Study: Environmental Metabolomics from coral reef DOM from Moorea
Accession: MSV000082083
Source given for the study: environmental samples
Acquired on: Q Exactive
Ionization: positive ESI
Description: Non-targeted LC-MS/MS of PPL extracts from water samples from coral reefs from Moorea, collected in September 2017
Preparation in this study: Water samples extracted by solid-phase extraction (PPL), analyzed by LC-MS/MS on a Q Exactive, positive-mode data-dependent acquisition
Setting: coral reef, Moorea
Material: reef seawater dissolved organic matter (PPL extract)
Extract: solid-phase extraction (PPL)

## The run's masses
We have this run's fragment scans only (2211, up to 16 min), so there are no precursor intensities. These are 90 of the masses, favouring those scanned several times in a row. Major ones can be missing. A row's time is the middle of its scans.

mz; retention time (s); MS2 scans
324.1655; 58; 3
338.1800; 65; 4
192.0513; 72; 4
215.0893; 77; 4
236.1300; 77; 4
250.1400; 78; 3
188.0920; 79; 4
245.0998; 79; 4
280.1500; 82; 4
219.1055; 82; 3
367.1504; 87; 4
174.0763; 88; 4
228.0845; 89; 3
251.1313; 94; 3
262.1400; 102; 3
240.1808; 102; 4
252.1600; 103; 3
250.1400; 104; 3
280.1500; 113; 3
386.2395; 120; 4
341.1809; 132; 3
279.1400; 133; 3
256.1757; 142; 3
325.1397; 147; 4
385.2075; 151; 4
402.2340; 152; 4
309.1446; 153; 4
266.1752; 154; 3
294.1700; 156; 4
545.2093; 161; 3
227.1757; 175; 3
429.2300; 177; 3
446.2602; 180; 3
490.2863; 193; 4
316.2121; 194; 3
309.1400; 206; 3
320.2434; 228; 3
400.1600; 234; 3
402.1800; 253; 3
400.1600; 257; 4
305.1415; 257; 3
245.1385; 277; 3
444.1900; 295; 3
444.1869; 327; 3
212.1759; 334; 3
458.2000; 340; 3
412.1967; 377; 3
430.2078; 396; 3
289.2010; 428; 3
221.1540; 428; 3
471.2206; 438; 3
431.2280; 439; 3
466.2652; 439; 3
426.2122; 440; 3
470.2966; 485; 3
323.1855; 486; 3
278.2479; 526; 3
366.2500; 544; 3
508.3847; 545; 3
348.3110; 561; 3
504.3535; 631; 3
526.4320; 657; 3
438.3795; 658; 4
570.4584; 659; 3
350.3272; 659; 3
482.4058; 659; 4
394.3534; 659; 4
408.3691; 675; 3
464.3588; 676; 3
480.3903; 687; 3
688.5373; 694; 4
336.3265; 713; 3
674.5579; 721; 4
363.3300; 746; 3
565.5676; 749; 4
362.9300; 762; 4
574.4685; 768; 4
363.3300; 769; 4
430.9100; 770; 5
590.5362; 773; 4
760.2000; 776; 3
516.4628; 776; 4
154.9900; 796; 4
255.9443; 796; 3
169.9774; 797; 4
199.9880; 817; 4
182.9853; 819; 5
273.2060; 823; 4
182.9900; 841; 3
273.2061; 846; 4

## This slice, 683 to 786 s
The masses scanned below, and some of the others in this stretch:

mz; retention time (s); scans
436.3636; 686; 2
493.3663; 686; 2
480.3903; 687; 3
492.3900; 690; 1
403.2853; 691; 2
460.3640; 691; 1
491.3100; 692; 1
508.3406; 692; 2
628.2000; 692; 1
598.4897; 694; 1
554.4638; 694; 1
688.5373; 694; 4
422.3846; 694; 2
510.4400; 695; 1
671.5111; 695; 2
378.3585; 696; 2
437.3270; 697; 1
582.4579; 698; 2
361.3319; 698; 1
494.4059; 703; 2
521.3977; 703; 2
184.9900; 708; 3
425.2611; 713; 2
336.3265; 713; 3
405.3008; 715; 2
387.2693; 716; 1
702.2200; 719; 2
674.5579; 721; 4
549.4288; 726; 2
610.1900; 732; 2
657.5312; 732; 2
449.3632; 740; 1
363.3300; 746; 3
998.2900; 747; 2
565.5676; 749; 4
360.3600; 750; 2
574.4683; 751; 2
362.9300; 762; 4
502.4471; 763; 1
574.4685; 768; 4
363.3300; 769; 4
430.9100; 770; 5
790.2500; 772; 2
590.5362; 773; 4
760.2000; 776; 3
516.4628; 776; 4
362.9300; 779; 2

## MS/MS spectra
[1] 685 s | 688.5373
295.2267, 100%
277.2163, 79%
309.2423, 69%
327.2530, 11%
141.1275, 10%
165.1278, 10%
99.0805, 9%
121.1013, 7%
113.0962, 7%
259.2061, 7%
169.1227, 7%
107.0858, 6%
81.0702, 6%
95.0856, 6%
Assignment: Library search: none. Formula candidates: C38H74NO9+ 0.78. If right, neutral C38H73NO9, [M+H]+. Assuming C38H74NO9+: assigned product ions: 327.2530 C19H35O4+, 309.2423 C19H33O3+, 295.2267 C18H31O3+, 277.2163 C18H29O2+, 259.2061 C18H27O+, 169.1227 C10H17O2+, 165.1278 C11H17O+, 141.1275 C9H17O+, 121.1013 C9H13+, 113.0962 C7H13O+, 107.0858 C8H11+, 99.0805 C6H11O+, 95.0856 C7H11+, 81.0702 C6H9+.

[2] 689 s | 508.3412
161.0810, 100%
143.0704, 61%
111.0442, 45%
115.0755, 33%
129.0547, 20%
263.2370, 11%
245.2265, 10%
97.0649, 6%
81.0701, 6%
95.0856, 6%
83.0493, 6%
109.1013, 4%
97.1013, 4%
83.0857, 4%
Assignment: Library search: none. Formula candidates: C32H46NO4+ 0.19; C25H51NO7P+ 0.16. Small ions: 161.0810 C7H13O4+, 143.0704 C7H11O3+, 129.0547 C6H9O3+, 115.0755 C6H11O2+, 111.0442 C6H7O2+, 97.0649 C6H9O+, 95.0856 C7H11+, 83.0493 C5H7O+, 81.0701 C6H9+.

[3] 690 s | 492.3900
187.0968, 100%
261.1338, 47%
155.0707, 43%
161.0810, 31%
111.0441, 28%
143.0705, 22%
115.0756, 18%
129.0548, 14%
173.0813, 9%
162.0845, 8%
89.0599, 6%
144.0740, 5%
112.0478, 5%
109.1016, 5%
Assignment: Ion C26H54NO7+, likely [M+NH4]+ of C26H50O7; structure open. Estimated probability 0.94.
Peaks: 261.1338 C12H21O6+; 187.0968 C9H15O4+; 173.0813 C8H13O4+; 161.0810 C7H13O4+; 155.0707 C8H11O3+; 143.0705 C7H11O3+; 129.0548 C6H9O3+; 115.0756 C6H11O2+; 111.0441 C6H7O2+; 109.1016 C8H13+

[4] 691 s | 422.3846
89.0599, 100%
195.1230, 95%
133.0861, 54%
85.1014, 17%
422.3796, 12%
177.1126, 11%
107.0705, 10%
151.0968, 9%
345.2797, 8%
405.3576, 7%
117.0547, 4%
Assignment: Tentatively 2-[2-[2-(2-pentadecoxyethoxy)ethoxy]ethoxy]ethanol, CCCCCCCCCCCCCCCOCCOCCOCCOCCO or a related isomer (C23H48O5, [M+NH4]+). Estimated probability 0.51.
Peaks: 422.3796 C23H52NO5+ (precursor); 405.3576 C23H49O5+ loss of NH3; 195.1230 C8H19O5+; 151.0968 C6H15O4+; 107.0705 C4H11O3+; 85.1014 C6H13+

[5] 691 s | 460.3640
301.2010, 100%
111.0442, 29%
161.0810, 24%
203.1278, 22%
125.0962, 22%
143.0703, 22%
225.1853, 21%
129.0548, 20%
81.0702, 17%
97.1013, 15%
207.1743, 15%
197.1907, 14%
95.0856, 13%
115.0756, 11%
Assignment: Best ion formula, uncertain: C25H50NO6+. Estimated probability 0.52.
Peaks: 301.2010 C16H29O5+ loss of C9H21NO; 225.1853 C14H25O2+; 207.1743 C14H23O+; 203.1278 C10H19O4+; 197.1907 C13H25O+; 161.0810 C7H13O4+; 143.0703 C7H11O3+; 129.0548 C6H9O3+; 125.0962 C8H13O+; 115.0756 C6H11O2+; 111.0442 C6H7O2+; 97.1013 C7H13+; 95.0856 C7H11+; 81.0702 C6H9+

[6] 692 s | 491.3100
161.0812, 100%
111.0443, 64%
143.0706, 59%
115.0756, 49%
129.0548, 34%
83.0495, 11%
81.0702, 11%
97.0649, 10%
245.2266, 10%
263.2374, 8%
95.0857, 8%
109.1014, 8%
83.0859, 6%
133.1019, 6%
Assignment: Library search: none. Formula candidates: C25H44N2NaO6+ 0.17. Small ions: 161.0812 C7H13O4+, 143.0706 C7H11O3+, 129.0548 C6H9O3+, 115.0756 C6H11O2+, 111.0443 C6H7O2+, 109.1014 C8H13+, 97.0649 C6H9O+, 95.0857 C7H11+, 83.0859 C6H11+, 83.0495 C5H7O+, 81.0702 C6H9+.

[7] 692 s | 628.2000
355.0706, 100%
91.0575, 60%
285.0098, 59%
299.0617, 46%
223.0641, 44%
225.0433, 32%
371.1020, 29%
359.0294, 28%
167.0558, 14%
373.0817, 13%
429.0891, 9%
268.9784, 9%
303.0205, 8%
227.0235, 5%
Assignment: Likely siloxane background ion. Estimated probability 0.95.

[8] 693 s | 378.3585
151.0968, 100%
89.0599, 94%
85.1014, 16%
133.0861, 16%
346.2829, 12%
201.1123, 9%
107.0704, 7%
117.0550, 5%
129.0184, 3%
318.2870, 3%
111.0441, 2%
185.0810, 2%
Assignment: Tentatively 2-[2-(2-pentadecoxyethoxy)ethoxy]ethanol, CCCCCCCCCCCCCCCOCCOCCOCCO or a related isomer (C21H44O4, [M+NH4]+). Estimated probability 0.64. Likely class: Organooxygen compounds.
Peaks: 151.0968 C6H15O4+; 117.0550 C5H9O3+; 107.0704 C4H11O3+; 85.1014 C6H13+

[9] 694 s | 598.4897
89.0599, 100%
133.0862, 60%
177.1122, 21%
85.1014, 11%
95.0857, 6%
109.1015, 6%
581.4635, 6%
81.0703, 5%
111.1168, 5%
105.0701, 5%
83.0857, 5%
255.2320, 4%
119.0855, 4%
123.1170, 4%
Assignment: Tentatively CCCCCCCCCCCCCCCOCCOCCOCCOCCOCCOCCOCCOCCO or a related isomer (C31H64O9, [M+NH4]+). Estimated probability 0.65.
Peaks: 581.4635 C31H65O9+ loss of NH3; 255.2320 C16H31O2+; 123.1170 C9H15+; 119.0855 C9H11+; 111.1168 C8H15+; 109.1015 C8H13+; 105.0701 C8H9+; 95.0857 C7H11+; 85.1014 C6H13+; 83.0857 C6H11+; 81.0703 C6H9+

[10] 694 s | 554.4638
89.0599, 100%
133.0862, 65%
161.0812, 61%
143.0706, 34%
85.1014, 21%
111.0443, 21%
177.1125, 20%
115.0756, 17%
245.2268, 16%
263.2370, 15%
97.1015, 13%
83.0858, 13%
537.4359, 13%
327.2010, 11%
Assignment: Tentatively CCCCCCCCCCCCCCCOCCOCCOCCOCCOCCOCCOCCO or a related isomer (C29H60O8, [M+NH4]+). Estimated probability 0.51.
Peaks: 537.4359 C29H61O8+ loss of NH3; 327.2010 C14H31O8+; 263.2370 C18H31O+; 245.2268 C18H29+; 161.0812 C7H13O4+; 143.0706 C7H11O3+; 115.0756 C6H11O2+; 111.0443 C6H7O2+; 97.1015 C7H13+; 85.1014 C6H13+; 83.0858 C6H11+
Chance of each structure for C29H60O8 [M+NH4]+: 0.27 CCCCCCCCCCCCCCCOCCOCCOCCOCCOCCOCCOCCO; 0.73 not listed

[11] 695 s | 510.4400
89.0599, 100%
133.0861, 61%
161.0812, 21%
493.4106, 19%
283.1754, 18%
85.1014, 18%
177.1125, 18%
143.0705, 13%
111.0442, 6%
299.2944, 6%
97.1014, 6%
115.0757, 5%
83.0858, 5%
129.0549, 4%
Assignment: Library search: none. No confident formula. Small ions: 161.0812 C7H13O4+, 143.0705 C7H11O3+, 133.0861 C6H13O3+, 115.0757 C6H11O2+, 111.0442 C6H7O2+, 97.1014 C7H13+, 89.0599 C4H9O2+, 85.1014 C6H13+, 83.0858 C6H11+. Possible markers: 133.0861 (polyethylene glycol unit), 89.0599 (polyethylene glycol unit).

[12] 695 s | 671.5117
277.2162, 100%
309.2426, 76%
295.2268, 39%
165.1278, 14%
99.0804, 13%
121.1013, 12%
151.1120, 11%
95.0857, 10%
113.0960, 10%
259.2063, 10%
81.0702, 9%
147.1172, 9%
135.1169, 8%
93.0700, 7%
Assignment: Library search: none. Formula candidates: C39H67N4O5+ 0.34; C38H71O9+ 0.09. Small ions: 165.1278 C11H17O+, 151.1120 C10H15O+, 147.1172 C11H15+, 135.1169 C10H15+, 121.1013 C9H13+, 113.0960 C7H13O+, 99.0804 C6H11O+, 95.0857 C7H11+, 93.0700 C7H9+, 81.0702 C6H9+.

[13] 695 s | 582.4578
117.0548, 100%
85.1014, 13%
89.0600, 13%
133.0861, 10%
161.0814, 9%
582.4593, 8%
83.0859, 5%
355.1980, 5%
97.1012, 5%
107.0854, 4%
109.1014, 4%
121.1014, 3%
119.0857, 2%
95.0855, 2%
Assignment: Likely CCCCCCCCCCCCCCCOCCOCCOCCOCCOCCOCCOCC(=O)OC or a close isomer (C30H60O9, [M+NH4]+). Estimated probability 0.71. Likely class: Carboxylic acids and derivatives.
Peaks: 582.4593 C30H64NO9+ (precursor); 161.0814 C7H13O4+; 133.0861 C6H13O3+; 117.0548 C5H9O3+; 109.1014 C8H13+; 107.0854 C8H11+; 97.1012 C7H13+; 89.0600 C4H9O2+; 85.1014 C6H13+; 83.0859 C6H11+

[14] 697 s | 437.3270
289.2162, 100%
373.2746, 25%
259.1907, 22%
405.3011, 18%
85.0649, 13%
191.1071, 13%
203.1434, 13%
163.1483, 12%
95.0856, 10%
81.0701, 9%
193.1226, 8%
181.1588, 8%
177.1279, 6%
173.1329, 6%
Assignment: Ion C26H45O5+, likely [M+H]+ of C26H44O5; structure open. Estimated probability 0.85.
Peaks: 405.3011 C25H41O4+ loss of CH4O; 373.2746 C24H37O3+; 289.2162 C19H29O2+ loss of C7H16O3; 259.1907 C14H27O4+ loss of C12H18O; 203.1434 C14H19O+; 193.1226 C12H17O2+; 191.1071 C12H15O2+; 181.1588 C12H21O+; 177.1279 C12H17O+; 173.1329 C13H17+; 163.1483 C12H19+; 95.0856 C7H11+; 85.0649 C5H9O+; 81.0701 C6H9+

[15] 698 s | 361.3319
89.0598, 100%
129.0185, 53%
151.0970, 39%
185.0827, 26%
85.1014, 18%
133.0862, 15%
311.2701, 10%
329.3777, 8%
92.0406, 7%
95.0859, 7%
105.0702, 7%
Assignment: Appears at about the same time as scan 8, and the two masses fit one molecule, C21H44O4, as [M+NH4]+ there and [M+H]+ here. That would make the ion C21H45O4+.
Peaks: 151.0970 C6H15O4+; 105.0702 C8H9+; 95.0859 C7H11+; 85.1014 C6H13+
Chance of each structure for C21H44O4 [M+H]+: 0.43 2-[2-(2-pentadecoxyethoxy)ethoxy]ethanol, CCCCCCCCCCCCCCCOCCOCCOCCO; 0.57 not listed

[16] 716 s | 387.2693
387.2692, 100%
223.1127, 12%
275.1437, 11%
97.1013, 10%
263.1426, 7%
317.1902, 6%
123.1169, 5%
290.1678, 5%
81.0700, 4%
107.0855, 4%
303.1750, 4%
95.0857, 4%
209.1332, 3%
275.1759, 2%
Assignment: Precursor ion composition C28H35O+; no structure assigned.
Peaks: 387.2692 C28H35O+ (precursor); 317.1902 C23H25O+ loss of C5H10; 303.1750 C22H23O+ loss of C6H12; 290.1678 C21H22O+•; 275.1437 C20H19O+ loss of C8H16; 263.1426 C19H19O+ loss of C9H16; 223.1127 C16H15O+ loss of C12H20; 209.1332 C16H17+ loss of C12H18O; 123.1169 C9H15+; 107.0855 C8H11+; 97.1013 C7H13+; 95.0857 C7H11+; 81.0700 C6H9+

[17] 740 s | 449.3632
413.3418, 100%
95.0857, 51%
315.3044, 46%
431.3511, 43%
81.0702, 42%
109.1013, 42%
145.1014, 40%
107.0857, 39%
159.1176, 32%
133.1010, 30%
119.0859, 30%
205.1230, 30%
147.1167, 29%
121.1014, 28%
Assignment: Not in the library, but it fragments like 15-ketocholestane (CC(C)CCCC(C)C1CC(=O)C2C3CCC4CC(O)CCC4(C)C3CCC12C) offset by +46.0055 = +CH2O2. That gives C28H48O4 ([M+H]+). The formula is firmer than the structure.
Peaks: 413.3418 C28H45O2+ loss of 2 H2O; 205.1230 C13H17O2+; 159.1176 C12H15+; 147.1167 C11H15+; 145.1014 C11H13+; 133.1010 C10H13+; 121.1014 C9H13+; 119.0859 C9H11+; 109.1013 C8H13+; 107.0857 C8H11+; 95.0857 C7H11+; 81.0702 C6H9+

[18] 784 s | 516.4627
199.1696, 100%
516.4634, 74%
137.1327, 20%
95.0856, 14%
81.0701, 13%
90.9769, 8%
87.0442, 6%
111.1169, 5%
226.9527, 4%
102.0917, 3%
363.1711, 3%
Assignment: Level 4: C30H58O5 | [M+NH4]+.
Peaks: 516.4634 C30H62NO5+ (precursor); 199.1696 C12H23O2+; 137.1327 C10H17+; 111.1169 C8H15+; 95.0856 C7H11+; 87.0442 C4H7O2+; 81.0701 C6H9+

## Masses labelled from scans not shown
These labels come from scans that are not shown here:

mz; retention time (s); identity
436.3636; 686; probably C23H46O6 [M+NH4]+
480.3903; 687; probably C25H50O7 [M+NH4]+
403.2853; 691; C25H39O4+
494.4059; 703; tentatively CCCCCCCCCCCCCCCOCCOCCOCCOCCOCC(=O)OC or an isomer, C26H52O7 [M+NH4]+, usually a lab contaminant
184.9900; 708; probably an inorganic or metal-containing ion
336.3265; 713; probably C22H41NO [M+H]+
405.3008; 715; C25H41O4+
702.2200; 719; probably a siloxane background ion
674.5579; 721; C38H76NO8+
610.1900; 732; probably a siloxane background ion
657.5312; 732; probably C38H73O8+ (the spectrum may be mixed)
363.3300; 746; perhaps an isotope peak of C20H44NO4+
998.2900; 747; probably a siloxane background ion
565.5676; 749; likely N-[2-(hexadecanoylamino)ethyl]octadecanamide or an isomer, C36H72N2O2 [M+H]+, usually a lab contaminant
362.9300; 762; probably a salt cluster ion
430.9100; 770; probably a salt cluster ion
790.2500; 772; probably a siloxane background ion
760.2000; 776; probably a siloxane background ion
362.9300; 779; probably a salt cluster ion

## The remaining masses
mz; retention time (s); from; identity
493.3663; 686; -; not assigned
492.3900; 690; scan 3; probably C26H50O7 [M+NH4]+
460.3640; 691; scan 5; tentatively C25H50NO6+
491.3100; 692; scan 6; not assigned
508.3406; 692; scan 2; not assigned
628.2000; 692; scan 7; probably a siloxane background ion
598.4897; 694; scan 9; tentatively CCCCCCCCCCCCCCCOCCOCCOCCOCCOCCOCCOCCOCCO or an isomer, C31H64O9 [M+NH4]+, usually a lab contaminant
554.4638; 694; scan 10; tentatively CCCCCCCCCCCCCCCOCCOCCOCCOCCOCCOCCOCCO or an isomer, C29H60O8 [M+NH4]+, usually a lab contaminant
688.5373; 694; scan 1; not assigned
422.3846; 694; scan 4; tentatively 2-[2-[2-(2-pentadecoxyethoxy)ethoxy]ethoxy]ethanol or an isomer, C23H48O5 [M+NH4]+, usually a lab contaminant
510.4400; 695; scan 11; not assigned
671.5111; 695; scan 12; not assigned
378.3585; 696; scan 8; tentatively 2-[2-(2-pentadecoxyethoxy)ethoxy]ethanol or an isomer, C21H44O4 [M+NH4]+, usually a lab contaminant
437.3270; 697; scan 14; probably C26H44O5 [M+H]+
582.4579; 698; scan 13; likely CCCCCCCCCCCCCCCOCCOCCOCCOCCOCCOCCOCC(=O)OC or an isomer, C30H60O9 [M+NH4]+, usually a lab contaminant
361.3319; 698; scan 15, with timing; probably [M+H]+ of the molecule that gives 378.3585 (tentatively 2-[2-(2-pentadecoxyethoxy)ethoxy]ethanol or an isomer), usually a lab contaminant
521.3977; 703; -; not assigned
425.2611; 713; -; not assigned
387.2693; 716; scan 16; C28H35O+
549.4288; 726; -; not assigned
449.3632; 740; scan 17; probably C28H48O4 [M+H]+
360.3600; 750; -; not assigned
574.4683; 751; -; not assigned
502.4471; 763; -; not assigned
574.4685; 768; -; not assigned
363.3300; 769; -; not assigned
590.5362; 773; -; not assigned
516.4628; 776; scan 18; probably C30H58O5 [M+NH4]+

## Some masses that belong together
- At 696 s, 2 masses probably come from one molecule, tentatively 2-[2-(2-pentadecoxyethoxy)ethoxy]ethanol or an isomer (C21H44O4), usually a lab contaminant: 378.3585 [M+NH4]+ and 361.3319 [M+H]+.